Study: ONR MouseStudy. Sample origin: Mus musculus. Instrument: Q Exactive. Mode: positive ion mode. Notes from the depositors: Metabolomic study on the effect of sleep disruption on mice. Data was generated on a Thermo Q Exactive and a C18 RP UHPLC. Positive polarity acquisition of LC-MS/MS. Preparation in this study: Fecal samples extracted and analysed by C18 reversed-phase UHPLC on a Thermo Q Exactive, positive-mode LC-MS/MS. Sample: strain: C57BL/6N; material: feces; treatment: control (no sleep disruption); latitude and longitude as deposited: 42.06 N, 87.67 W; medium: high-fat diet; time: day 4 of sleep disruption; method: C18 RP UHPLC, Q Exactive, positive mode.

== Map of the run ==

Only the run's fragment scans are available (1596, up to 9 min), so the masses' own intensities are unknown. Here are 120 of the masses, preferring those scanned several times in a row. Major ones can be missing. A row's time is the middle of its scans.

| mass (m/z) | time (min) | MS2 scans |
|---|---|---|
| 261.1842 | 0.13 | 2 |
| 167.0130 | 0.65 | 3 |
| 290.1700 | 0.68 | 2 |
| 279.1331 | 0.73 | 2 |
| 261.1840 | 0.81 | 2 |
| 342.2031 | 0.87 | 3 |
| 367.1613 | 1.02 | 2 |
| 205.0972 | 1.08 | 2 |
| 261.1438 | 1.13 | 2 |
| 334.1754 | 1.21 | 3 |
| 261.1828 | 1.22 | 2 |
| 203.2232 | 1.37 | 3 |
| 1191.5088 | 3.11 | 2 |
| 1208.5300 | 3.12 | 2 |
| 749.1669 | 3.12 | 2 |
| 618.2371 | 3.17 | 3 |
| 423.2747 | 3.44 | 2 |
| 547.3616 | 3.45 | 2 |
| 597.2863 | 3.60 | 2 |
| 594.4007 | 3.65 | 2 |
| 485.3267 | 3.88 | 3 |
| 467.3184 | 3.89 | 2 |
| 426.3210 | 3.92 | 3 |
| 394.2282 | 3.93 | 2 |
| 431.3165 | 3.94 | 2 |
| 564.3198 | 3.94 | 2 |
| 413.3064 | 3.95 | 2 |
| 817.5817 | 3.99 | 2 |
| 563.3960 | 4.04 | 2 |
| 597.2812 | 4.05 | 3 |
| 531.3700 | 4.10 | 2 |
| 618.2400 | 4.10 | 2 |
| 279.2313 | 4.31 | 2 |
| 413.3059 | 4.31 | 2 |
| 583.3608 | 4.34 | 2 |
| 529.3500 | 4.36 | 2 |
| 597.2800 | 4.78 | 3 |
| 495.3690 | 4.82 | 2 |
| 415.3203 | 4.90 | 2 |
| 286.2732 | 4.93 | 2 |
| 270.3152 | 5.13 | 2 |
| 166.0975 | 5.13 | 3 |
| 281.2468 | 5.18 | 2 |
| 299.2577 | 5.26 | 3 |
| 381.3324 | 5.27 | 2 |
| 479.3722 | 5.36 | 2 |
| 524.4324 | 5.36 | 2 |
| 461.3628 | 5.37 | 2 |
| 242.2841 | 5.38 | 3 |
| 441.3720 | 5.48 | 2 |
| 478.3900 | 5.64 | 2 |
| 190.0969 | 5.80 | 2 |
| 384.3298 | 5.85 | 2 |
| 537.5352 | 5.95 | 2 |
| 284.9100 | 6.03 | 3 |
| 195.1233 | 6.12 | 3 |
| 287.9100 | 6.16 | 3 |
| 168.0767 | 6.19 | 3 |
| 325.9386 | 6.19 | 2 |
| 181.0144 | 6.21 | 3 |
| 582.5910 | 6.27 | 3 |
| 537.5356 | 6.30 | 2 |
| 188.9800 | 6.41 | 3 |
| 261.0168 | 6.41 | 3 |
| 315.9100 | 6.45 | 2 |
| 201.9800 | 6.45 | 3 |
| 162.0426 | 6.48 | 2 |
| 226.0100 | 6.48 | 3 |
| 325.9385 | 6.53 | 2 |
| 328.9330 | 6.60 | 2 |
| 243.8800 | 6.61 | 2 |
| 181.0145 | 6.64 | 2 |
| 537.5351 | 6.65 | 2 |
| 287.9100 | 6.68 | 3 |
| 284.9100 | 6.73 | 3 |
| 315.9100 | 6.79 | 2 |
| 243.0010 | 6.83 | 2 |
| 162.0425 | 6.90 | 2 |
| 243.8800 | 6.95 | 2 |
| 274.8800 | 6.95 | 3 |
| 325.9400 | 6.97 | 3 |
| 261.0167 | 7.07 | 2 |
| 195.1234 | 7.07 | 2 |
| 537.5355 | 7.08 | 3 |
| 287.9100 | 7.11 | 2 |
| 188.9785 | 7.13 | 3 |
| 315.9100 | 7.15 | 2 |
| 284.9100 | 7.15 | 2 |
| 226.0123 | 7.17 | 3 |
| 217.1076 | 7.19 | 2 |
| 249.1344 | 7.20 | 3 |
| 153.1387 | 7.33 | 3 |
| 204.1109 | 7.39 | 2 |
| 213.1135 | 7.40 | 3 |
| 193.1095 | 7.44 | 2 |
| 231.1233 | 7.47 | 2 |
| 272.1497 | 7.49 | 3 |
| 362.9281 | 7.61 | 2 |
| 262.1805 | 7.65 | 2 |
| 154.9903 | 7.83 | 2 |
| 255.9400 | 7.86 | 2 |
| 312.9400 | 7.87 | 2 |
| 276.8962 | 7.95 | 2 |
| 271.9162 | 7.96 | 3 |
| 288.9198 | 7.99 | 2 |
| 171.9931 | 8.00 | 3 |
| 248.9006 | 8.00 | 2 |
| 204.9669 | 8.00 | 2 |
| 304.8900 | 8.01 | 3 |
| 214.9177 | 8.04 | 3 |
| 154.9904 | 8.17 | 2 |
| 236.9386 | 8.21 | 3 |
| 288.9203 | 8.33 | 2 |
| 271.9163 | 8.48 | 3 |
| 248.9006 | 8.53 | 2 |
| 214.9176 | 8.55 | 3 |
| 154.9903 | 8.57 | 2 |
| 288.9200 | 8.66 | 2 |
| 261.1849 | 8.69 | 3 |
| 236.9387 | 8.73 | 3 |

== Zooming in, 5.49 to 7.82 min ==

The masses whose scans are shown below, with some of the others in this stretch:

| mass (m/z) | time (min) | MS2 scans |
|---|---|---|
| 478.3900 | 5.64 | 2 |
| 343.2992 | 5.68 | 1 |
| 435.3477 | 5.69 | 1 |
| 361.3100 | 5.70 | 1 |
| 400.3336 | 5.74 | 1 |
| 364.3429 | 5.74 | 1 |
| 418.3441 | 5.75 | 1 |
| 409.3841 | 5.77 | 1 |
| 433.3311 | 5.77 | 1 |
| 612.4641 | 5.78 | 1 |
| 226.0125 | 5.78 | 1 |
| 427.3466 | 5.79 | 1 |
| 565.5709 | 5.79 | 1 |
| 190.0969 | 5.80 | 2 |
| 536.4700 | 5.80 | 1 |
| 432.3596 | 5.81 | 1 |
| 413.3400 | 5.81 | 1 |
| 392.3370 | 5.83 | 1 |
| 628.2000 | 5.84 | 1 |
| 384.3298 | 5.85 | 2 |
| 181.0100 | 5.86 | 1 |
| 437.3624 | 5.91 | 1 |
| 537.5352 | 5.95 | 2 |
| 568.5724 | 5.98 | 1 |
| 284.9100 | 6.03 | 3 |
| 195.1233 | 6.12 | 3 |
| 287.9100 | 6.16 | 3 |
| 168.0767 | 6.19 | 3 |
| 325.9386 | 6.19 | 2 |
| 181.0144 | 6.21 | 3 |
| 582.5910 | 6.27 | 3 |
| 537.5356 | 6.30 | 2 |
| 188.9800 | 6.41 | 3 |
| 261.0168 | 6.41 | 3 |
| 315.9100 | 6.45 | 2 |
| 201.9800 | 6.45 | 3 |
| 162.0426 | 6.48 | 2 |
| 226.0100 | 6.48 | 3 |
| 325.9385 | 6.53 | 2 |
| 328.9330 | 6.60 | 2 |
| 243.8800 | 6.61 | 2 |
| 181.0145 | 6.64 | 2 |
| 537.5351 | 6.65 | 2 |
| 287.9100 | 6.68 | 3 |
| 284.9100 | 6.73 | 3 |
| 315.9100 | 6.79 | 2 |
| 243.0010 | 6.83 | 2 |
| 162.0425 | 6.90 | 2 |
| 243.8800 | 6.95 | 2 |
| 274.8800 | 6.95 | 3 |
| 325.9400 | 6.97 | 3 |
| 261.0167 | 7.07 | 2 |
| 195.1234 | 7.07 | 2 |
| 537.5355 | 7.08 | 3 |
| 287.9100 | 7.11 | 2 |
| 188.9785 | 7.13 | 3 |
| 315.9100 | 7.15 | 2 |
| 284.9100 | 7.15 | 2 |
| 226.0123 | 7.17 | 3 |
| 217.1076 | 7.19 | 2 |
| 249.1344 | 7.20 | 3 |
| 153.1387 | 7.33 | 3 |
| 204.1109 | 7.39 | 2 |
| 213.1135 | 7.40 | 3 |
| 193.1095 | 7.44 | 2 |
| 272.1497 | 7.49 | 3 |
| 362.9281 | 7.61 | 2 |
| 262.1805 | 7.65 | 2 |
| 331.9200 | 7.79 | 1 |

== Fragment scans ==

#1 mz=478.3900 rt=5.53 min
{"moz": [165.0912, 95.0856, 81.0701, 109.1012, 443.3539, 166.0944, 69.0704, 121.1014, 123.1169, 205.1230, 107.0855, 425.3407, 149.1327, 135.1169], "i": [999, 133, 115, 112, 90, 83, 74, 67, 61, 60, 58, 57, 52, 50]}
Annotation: Ion C29H52NO4+, likely [M+NH4]+ of C29H48O4; structure open. Estimated probability 0.99. Class: Prenol lipids.
Possible structures for C29H48O4 [M+NH4]+ (probability): 13'-carboxy-alpha-tocopherol, Cc1c(C)c2c(c(C)c1O)CCC(C)(CCCC(C)CCCC(C)CCCC(C)C(=O)O)O2 (0.48) | none of these (0.52)
Peaks: 69.0704 C5H9+ | 81.0701 C6H9+ | 95.0856 C7H11+ | 107.0855 C8H11+ | 109.1012 C8H13+ | 121.1014 C9H13+ | 123.1169 C9H15+ | 135.1169 C10H15+ | 149.1327 C11H17+ | 165.0912 C10H13O2+ | 205.1230 C13H17O2+ | 425.3407 C29H45O2+ (2 H2O + NH3 lost) | 443.3539 C29H47O3+ (H2O + NH3 lost)

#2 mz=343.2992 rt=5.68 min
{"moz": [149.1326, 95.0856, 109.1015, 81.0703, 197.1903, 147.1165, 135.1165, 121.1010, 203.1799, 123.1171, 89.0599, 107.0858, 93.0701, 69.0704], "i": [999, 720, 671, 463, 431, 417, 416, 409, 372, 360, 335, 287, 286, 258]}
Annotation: The ion is C24H39O+. Estimated probability 1.00. Class: Steroids and steroid derivatives.
Peaks: 69.0704 C5H9+ | 81.0703 C6H9+ | 93.0701 C7H9+ | 95.0856 C7H11+ | 107.0858 C8H11+ | 109.1015 C8H13+ | 121.1010 C9H13+ | 123.1171 C9H15+ | 135.1165 C10H15+ | 147.1165 C11H15+ | 149.1326 C11H17+ | 197.1903 C13H25O+ | 203.1799 C15H23+

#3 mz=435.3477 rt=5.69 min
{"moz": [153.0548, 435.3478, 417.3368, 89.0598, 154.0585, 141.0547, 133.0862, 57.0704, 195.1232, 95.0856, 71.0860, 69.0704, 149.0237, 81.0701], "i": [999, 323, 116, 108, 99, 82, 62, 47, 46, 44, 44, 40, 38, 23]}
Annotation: The ion is C27H47O4+. Estimated probability 0.98.
Peaks: 57.0704 C4H9+ | 69.0704 C5H9+ | 71.0860 C5H11+ | 95.0856 C7H11+ | 141.0547 C7H9O3+ | 153.0548 C8H9O3+ | 417.3368 C27H45O3+ (H2O lost) | 435.3478 C27H47O4+ precursor

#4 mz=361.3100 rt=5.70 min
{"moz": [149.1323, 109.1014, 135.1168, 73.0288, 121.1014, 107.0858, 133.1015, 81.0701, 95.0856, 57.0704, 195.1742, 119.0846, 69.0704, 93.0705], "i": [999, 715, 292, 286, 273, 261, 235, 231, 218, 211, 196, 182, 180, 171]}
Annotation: The ion is C24H41O2+. Estimated probability 0.99.
Peaks: 57.0704 C4H9+ | 69.0704 C5H9+ | 73.0288 C3H5O2+ | 81.0701 C6H9+ | 93.0705 C7H9+ | 95.0856 C7H11+ | 107.0858 C8H11+ | 109.1014 C8H13+ | 119.0846 C9H11+ | 121.1014 C9H13+ | 133.1015 C10H13+ | 135.1168 C10H15+ | 149.1323 C11H17+ | 195.1742 C13H23O+

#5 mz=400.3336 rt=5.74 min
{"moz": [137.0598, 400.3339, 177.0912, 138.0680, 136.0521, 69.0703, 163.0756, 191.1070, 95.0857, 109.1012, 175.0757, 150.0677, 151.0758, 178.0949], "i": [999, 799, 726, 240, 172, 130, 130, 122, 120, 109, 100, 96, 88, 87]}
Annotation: Formula only (level 4): ion C27H44O2+; adduct uncertain.
Peaks: 69.0703 C5H9+ | 95.0857 C7H11+ | 109.1012 C8H13+ | 136.0521 C8H8O2+• | 137.0598 C8H9O2+ | 138.0680 C8H10O2+• | 151.0758 C9H11O2+ | 163.0756 C10H11O2+ | 175.0757 C11H11O2+ | 177.0912 C11H13O2+ | 191.1070 C12H15O2+ | 400.3339 C27H44O2+ precursor

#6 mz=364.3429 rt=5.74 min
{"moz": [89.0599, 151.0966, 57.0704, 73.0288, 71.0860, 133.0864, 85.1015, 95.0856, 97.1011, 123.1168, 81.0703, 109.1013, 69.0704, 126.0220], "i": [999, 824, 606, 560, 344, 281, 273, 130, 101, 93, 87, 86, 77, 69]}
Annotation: [M+NH4]+ of C20H42O4; a weak lead is 2-[2-(2-tetradecoxyethoxy)ethoxy]ethanol, CCCCCCCCCCCCCCOCCOCCOCCO or something close to it. Estimated probability 0.69. Class: Organooxygen compounds.
Peaks: 57.0704 C4H9+ | 69.0704 C5H9+ | 71.0860 C5H11+ | 73.0288 C3H5O2+ | 81.0703 C6H9+ | 85.1015 C6H13+ | 95.0856 C7H11+ | 97.1011 C7H13+ | 109.1013 C8H13+ | 123.1168 C9H15+ | 151.0966 C6H15O4+

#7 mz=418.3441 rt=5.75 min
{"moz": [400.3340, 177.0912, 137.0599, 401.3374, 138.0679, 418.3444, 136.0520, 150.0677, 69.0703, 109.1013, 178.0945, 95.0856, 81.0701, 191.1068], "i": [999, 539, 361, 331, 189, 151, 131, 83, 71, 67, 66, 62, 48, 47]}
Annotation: Losses from the precursor: H2O to 400.3340. Small ions: 109.1013 C8H13+, 95.0856 C7H11+, 69.0703 C5H9+. Candidate ion formulas, none certain: C25H44N3O2+ 0.16; C23H49NO3P+ 0.10. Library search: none.

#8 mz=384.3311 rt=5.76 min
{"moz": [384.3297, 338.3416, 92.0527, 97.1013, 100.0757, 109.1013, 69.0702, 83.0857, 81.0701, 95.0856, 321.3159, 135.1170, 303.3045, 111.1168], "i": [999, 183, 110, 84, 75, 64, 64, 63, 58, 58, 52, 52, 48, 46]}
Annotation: Small ions: 135.1170 C10H15+, 111.1168 C8H15+, 109.1013 C8H13+, 97.1013 C7H13+, 95.0856 C7H11+, 83.0857 C6H11+, 81.0701 C6H9+, 69.0702 C5H9+. Candidate ion formulas, none certain: C23H46NOS+ 0.45. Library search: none.

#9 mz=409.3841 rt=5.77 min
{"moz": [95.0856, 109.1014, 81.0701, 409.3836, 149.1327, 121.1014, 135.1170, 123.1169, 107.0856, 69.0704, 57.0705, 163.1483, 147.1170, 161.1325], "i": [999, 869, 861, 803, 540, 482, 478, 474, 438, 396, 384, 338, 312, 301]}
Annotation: The ion is C30H49+. Estimated probability 1.00.
Peaks: 57.0705 C4H9+ | 69.0704 C5H9+ | 81.0701 C6H9+ | 95.0856 C7H11+ | 107.0856 C8H11+ | 109.1014 C8H13+ | 121.1014 C9H13+ | 123.1169 C9H15+ | 135.1170 C10H15+ | 147.1170 C11H15+ | 149.1327 C11H17+ | 161.1325 C12H17+ | 163.1483 C12H19+ | 409.3836 C30H49+ precursor

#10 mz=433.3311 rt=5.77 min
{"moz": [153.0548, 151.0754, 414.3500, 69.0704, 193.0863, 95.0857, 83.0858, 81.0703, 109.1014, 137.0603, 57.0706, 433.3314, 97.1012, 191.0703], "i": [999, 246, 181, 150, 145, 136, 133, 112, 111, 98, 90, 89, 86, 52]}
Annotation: Tentative composition C27H45O4+. This ion alone may not settle the call. Estimated probability 0.89.
Peaks: 57.0706 C4H9+ | 69.0704 C5H9+ | 81.0703 C6H9+ | 83.0858 C6H11+ | 95.0857 C7H11+ | 97.1012 C7H13+ | 109.1014 C8H13+ | 137.0603 C8H9O2+ | 151.0754 C9H11O2+ | 153.0548 C8H9O3+ | 191.0703 C11H11O3+ | 193.0863 C11H13O3+ | 433.3314 C27H45O4+ precursor

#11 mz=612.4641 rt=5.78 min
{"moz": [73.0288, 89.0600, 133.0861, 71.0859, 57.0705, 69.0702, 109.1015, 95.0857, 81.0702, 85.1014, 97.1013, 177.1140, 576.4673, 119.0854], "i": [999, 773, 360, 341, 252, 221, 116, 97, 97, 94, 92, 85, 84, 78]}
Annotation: Ion C31H66NO10+, likely [M+NH4]+ of C31H62O10; structure open. This scan alone may not settle the call. Estimated probability 0.82.
Peaks: 57.0705 C4H9+ | 69.0702 C5H9+ | 71.0859 C5H11+ | 73.0288 C3H5O2+ | 81.0702 C6H9+ | 85.1014 C6H13+ | 89.0600 C4H9O2+ | 95.0857 C7H11+ | 97.1013 C7H13+ | 109.1015 C8H13+ | 119.0854 C9H11+ | 133.0861 C6H13O3+

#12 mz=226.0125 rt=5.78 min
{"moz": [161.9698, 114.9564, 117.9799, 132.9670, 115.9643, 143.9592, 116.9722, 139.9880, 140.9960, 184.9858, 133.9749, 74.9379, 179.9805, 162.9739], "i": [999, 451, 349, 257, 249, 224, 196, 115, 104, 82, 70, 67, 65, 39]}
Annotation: Reads as inorganic or metal-containing ion. Estimated probability 0.80.

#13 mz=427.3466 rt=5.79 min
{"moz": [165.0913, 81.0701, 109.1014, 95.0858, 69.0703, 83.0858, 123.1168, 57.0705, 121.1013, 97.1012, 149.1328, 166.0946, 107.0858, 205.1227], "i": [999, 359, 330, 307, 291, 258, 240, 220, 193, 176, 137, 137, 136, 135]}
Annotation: Small ions: 149.1328 C11H17+, 123.1168 C9H15+, 121.1013 C9H13+, 109.1014 C8H13+, 107.0858 C8H11+, 97.1012 C7H13+, 95.0858 C7H11+, 83.0858 C6H11+, 81.0701 C6H9+, 69.0703 C5H9+, 57.0705 C4H9+. No formula scored well. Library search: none.

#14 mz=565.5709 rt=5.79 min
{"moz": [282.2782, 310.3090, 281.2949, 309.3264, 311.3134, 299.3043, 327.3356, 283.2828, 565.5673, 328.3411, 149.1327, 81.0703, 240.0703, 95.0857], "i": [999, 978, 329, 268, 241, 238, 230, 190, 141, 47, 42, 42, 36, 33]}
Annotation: Likely N-[2-(hexadecanoylamino)ethyl]octadecanamide, CCCCCCCCCCCCCCCCCC(=O)NCCNC(=O)CCCCCCCCCCCCCCC or a close isomer (C36H72N2O2, [M+H]+). Estimated probability 0.73.
Peaks: 81.0703 C6H9+ | 149.1327 C11H17+ | 281.2949 C18H37N2+ | 282.2782 C18H36NO+ | 299.3043 C18H39N2O+ | 309.3264 C20H41N2+ | 310.3090 C20H40NO+ | 327.3356 C20H43N2O+ | 565.5673 C36H73N2O2+ precursor

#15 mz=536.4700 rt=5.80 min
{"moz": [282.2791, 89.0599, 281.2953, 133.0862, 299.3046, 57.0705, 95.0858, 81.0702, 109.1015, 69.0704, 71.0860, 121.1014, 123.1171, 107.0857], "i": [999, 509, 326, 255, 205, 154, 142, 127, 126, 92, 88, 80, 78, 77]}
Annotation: Small ions: 123.1171 C9H15+, 121.1014 C9H13+, 109.1015 C8H13+, 107.0857 C8H11+, 95.0858 C7H11+, 89.0599 C4H9O2+, 81.0702 C6H9+, 71.0860 C5H11+, 69.0704 C5H9+, 57.0705 C4H9+. No formula scored well. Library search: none.

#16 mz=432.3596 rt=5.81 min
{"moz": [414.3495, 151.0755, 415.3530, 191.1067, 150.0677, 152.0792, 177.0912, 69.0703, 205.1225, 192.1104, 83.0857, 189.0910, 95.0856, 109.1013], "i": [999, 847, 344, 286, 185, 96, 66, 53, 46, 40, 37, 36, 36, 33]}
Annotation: Losses from the precursor: H2O to 414.3495. Candidate ion formulas, none certain: C26H46N3O2+ 0.74. If right, neutral C26H45N3O2, [M+H]+. Assuming C26H46N3O2+: peaks explained: 414.3495 C26H44N3O+, 205.1225 C13H17O2+, 191.1067 C12H15O2+, 177.0912 C11H13O2+, 151.0755 C9H11O2+, 69.0703 C5H9+. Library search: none.

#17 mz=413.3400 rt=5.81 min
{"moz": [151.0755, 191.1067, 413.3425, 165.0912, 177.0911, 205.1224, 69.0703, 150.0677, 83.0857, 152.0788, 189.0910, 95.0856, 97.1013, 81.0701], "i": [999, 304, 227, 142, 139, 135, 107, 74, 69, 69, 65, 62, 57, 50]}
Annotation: [M+H]+ of C28H44O2; a weak lead is CC(C)=CCCC(C)CCCC(C)=CCCC1(C)CCc2cc(O)c(C)c(C)c2O1 or something close to it. Estimated probability 0.52. Class: Prenol lipids.
Possible structures for C28H44O2 [M+H]+ (probability): CC(C)=CCCC(C)CCCC(C)=CCCC1(C)CCc2cc(O)c(C)c(C)c2O1 (0.37) | CC(=CCCC1(C)CCc2c(C)c(O)cc(C)c2O1)CCC=C(C)CCCC(C)C (0.20) | C=CC(C(C)CCC=C(C)CCCC(C)C)C1(C)CCc2c(C)c(O)cc(C)c2O1 (0.03) | none of these (0.40)
Peaks: 69.0703 C5H9+ | 81.0701 C6H9+ | 83.0857 C6H11+ | 95.0856 C7H11+ | 97.1013 C7H13+ | 151.0755 C9H11O2+ | 165.0912 C10H13O2+ | 177.0911 C11H13O2+ | 189.0910 C12H13O2+ | 191.1067 C12H15O2+ | 205.1224 C13H17O2+ | 413.3425 C28H45O2+ precursor

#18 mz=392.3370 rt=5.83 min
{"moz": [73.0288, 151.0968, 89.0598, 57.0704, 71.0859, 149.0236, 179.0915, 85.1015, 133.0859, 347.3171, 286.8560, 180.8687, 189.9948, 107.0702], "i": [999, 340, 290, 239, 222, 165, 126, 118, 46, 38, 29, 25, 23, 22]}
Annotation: Ion C21H46NO5+, likely [M+NH4]+ of C21H42O5; structure open. Estimated probability 0.77.
Possible structures for C21H42O5 [M+NH4]+ (probability): CCCCCCCCCCCCCCOCCOCCOCCOC=O (in silico) (0.19) | none of these (0.81)
Peaks: 57.0704 C4H9+ | 71.0859 C5H11+ | 73.0288 C3H5O2+ | 85.1015 C6H13+ | 151.0968 C6H15O4+ | 179.0915 C7H15O5+

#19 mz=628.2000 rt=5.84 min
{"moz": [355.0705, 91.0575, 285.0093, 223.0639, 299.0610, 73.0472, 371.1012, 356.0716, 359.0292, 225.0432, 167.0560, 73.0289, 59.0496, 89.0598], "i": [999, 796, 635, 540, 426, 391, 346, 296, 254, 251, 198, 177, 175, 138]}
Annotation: Reads as siloxane background ion. Estimated probability 0.95.

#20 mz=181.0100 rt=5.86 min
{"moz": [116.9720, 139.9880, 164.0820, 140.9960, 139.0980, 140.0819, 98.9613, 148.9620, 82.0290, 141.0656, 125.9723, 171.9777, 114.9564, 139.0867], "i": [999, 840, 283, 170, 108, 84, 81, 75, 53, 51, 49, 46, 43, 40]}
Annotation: No formula scored well. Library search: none.

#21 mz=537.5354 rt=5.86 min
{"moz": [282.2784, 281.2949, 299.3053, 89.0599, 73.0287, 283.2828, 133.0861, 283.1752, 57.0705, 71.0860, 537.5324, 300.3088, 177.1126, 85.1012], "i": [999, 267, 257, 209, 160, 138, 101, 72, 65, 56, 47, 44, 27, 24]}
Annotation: [M+H]+ of C34H68N2O2; a weak lead is N-[2-(hexadecanoylamino)ethyl]hexadecanamide, CCCCCCCCCCCCCCCC(=O)NCCNC(=O)CCCCCCCCCCCCCCC or something close to it. Estimated probability 0.69.
Peaks: 57.0705 C4H9+ | 71.0860 C5H11+ | 73.0287 C3H5O2+ | 281.2949 C18H37N2+ | 282.2784 C18H36NO+ | 299.3053 C18H39N2O+ | 537.5324 C34H69N2O2+ precursor

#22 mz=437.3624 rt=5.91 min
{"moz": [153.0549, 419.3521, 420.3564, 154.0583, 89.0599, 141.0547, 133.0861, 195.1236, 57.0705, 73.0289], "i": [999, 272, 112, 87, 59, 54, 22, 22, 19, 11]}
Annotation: Ion C27H49O4+, likely [M+H]+ of C27H48O4; structure open. Estimated probability 0.98.
Peaks: 141.0547 C7H9O3+ | 153.0549 C8H9O3+ | 419.3521 C27H47O3+ (H2O lost)

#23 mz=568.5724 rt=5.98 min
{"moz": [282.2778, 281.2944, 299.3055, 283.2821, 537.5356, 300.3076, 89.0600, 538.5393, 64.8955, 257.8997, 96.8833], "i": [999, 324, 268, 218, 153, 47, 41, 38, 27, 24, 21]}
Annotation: [M+NH4]+ of C35H70N2O2; a weak lead is N-[2-(hexadecanoylamino)ethyl]heptadecanamide, CCCCCCCCCCCCCCCCC(=O)NCCNC(=O)CCCCCCCCCCCCCCC or something close to it. Estimated probability 0.60.
Peaks: 281.2944 C18H37N2+ | 282.2778 C18H36NO+ | 299.3055 C18H39N2O+ | 537.5356 C34H69N2O2+ (CH5N lost)

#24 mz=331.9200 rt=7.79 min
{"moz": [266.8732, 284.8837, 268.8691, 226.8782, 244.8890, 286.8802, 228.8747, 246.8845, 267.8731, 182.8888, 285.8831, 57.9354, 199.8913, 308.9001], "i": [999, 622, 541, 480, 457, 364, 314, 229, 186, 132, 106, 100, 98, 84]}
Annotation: Reads as inorganic or metal-containing ion. Estimated probability 0.80.

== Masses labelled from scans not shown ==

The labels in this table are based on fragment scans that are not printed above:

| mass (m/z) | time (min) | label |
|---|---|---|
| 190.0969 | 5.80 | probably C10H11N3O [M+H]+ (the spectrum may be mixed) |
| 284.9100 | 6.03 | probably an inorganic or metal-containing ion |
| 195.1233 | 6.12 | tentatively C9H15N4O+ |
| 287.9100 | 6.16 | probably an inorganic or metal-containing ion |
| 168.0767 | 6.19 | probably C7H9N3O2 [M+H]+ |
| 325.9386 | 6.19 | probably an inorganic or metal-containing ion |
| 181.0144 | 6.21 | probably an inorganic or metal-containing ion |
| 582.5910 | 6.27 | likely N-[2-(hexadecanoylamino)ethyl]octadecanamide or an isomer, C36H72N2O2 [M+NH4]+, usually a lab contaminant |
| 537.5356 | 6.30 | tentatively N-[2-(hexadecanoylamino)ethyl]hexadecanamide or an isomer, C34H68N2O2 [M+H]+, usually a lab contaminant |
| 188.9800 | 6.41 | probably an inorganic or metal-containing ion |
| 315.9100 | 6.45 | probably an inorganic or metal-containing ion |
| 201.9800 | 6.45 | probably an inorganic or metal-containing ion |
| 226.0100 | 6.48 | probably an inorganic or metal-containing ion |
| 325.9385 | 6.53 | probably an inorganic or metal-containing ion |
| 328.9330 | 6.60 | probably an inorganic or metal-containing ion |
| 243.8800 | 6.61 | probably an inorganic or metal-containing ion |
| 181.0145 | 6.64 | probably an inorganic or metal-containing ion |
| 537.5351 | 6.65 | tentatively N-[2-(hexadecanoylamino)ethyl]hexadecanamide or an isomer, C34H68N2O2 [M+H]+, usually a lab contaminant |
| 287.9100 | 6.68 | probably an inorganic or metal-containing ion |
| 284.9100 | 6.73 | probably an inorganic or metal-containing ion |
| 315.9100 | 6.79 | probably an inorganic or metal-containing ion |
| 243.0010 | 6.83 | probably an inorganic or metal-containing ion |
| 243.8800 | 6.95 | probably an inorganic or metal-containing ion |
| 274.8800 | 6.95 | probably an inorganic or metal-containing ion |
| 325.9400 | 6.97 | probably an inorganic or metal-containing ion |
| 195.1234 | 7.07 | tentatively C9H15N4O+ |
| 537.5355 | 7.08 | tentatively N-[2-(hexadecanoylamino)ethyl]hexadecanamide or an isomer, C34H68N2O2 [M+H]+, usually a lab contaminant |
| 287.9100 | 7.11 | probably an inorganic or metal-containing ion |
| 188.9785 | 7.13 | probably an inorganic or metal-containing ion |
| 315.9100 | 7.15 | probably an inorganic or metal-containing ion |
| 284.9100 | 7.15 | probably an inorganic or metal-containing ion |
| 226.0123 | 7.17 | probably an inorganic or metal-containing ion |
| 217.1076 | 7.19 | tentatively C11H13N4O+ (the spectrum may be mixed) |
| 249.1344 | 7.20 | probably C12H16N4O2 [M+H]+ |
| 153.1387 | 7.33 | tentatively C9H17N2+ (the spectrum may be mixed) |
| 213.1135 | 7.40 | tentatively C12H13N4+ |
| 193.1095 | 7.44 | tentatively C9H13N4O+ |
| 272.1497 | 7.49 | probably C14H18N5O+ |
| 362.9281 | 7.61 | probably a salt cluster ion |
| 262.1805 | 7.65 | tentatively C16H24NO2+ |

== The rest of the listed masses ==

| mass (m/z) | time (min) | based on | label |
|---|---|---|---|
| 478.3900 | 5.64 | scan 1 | probably C29H48O4 [M+NH4]+ |
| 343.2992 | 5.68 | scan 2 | C24H39O+ |
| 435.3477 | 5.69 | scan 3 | C27H47O4+ |
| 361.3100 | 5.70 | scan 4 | C24H41O2+ |
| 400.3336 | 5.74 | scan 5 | C27H44O2+ |
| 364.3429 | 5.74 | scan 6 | tentatively 2-[2-(2-tetradecoxyethoxy)ethoxy]ethanol or an isomer, C20H42O4 [M+NH4]+, usually a lab contaminant |
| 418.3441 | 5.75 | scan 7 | unlabelled |
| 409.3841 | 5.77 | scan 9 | C30H49+ |
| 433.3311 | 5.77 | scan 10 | tentatively C27H45O4+ |
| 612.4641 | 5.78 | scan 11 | probably C31H62O10 [M+NH4]+ |
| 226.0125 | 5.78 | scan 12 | probably an inorganic or metal-containing ion |
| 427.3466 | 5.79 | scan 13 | unlabelled |
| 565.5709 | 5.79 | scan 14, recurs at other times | likely N-[2-(hexadecanoylamino)ethyl]octadecanamide or an isomer, C36H72N2O2 [M+H]+, usually a lab contaminant (perhaps background, or a peak's tail) |
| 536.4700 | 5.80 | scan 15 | unlabelled |
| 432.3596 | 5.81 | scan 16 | unlabelled |
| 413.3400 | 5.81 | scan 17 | tentatively CC(C)=CCCC(C)CCCC(C)=CCCC1(C)CCc2cc(O)c(C)c(C)c2O1 or an isomer, C28H44O2 [M+H]+ |
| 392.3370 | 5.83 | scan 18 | probably C21H42O5 [M+NH4]+ |
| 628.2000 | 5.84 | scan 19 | probably a siloxane background ion |
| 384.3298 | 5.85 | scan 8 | unlabelled |
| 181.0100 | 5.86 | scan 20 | unlabelled |
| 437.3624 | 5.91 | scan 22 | probably C27H48O4 [M+H]+ |
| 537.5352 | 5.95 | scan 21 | tentatively N-[2-(hexadecanoylamino)ethyl]hexadecanamide or an isomer, C34H68N2O2 [M+H]+, usually a lab contaminant |
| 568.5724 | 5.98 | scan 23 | tentatively N-[2-(hexadecanoylamino)ethyl]heptadecanamide or an isomer, C35H70N2O2 [M+NH4]+, usually a lab contaminant |
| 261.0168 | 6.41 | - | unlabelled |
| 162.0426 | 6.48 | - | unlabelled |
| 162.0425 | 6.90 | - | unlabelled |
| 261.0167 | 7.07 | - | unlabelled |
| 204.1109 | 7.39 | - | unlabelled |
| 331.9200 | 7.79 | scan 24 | probably an inorganic or metal-containing ion |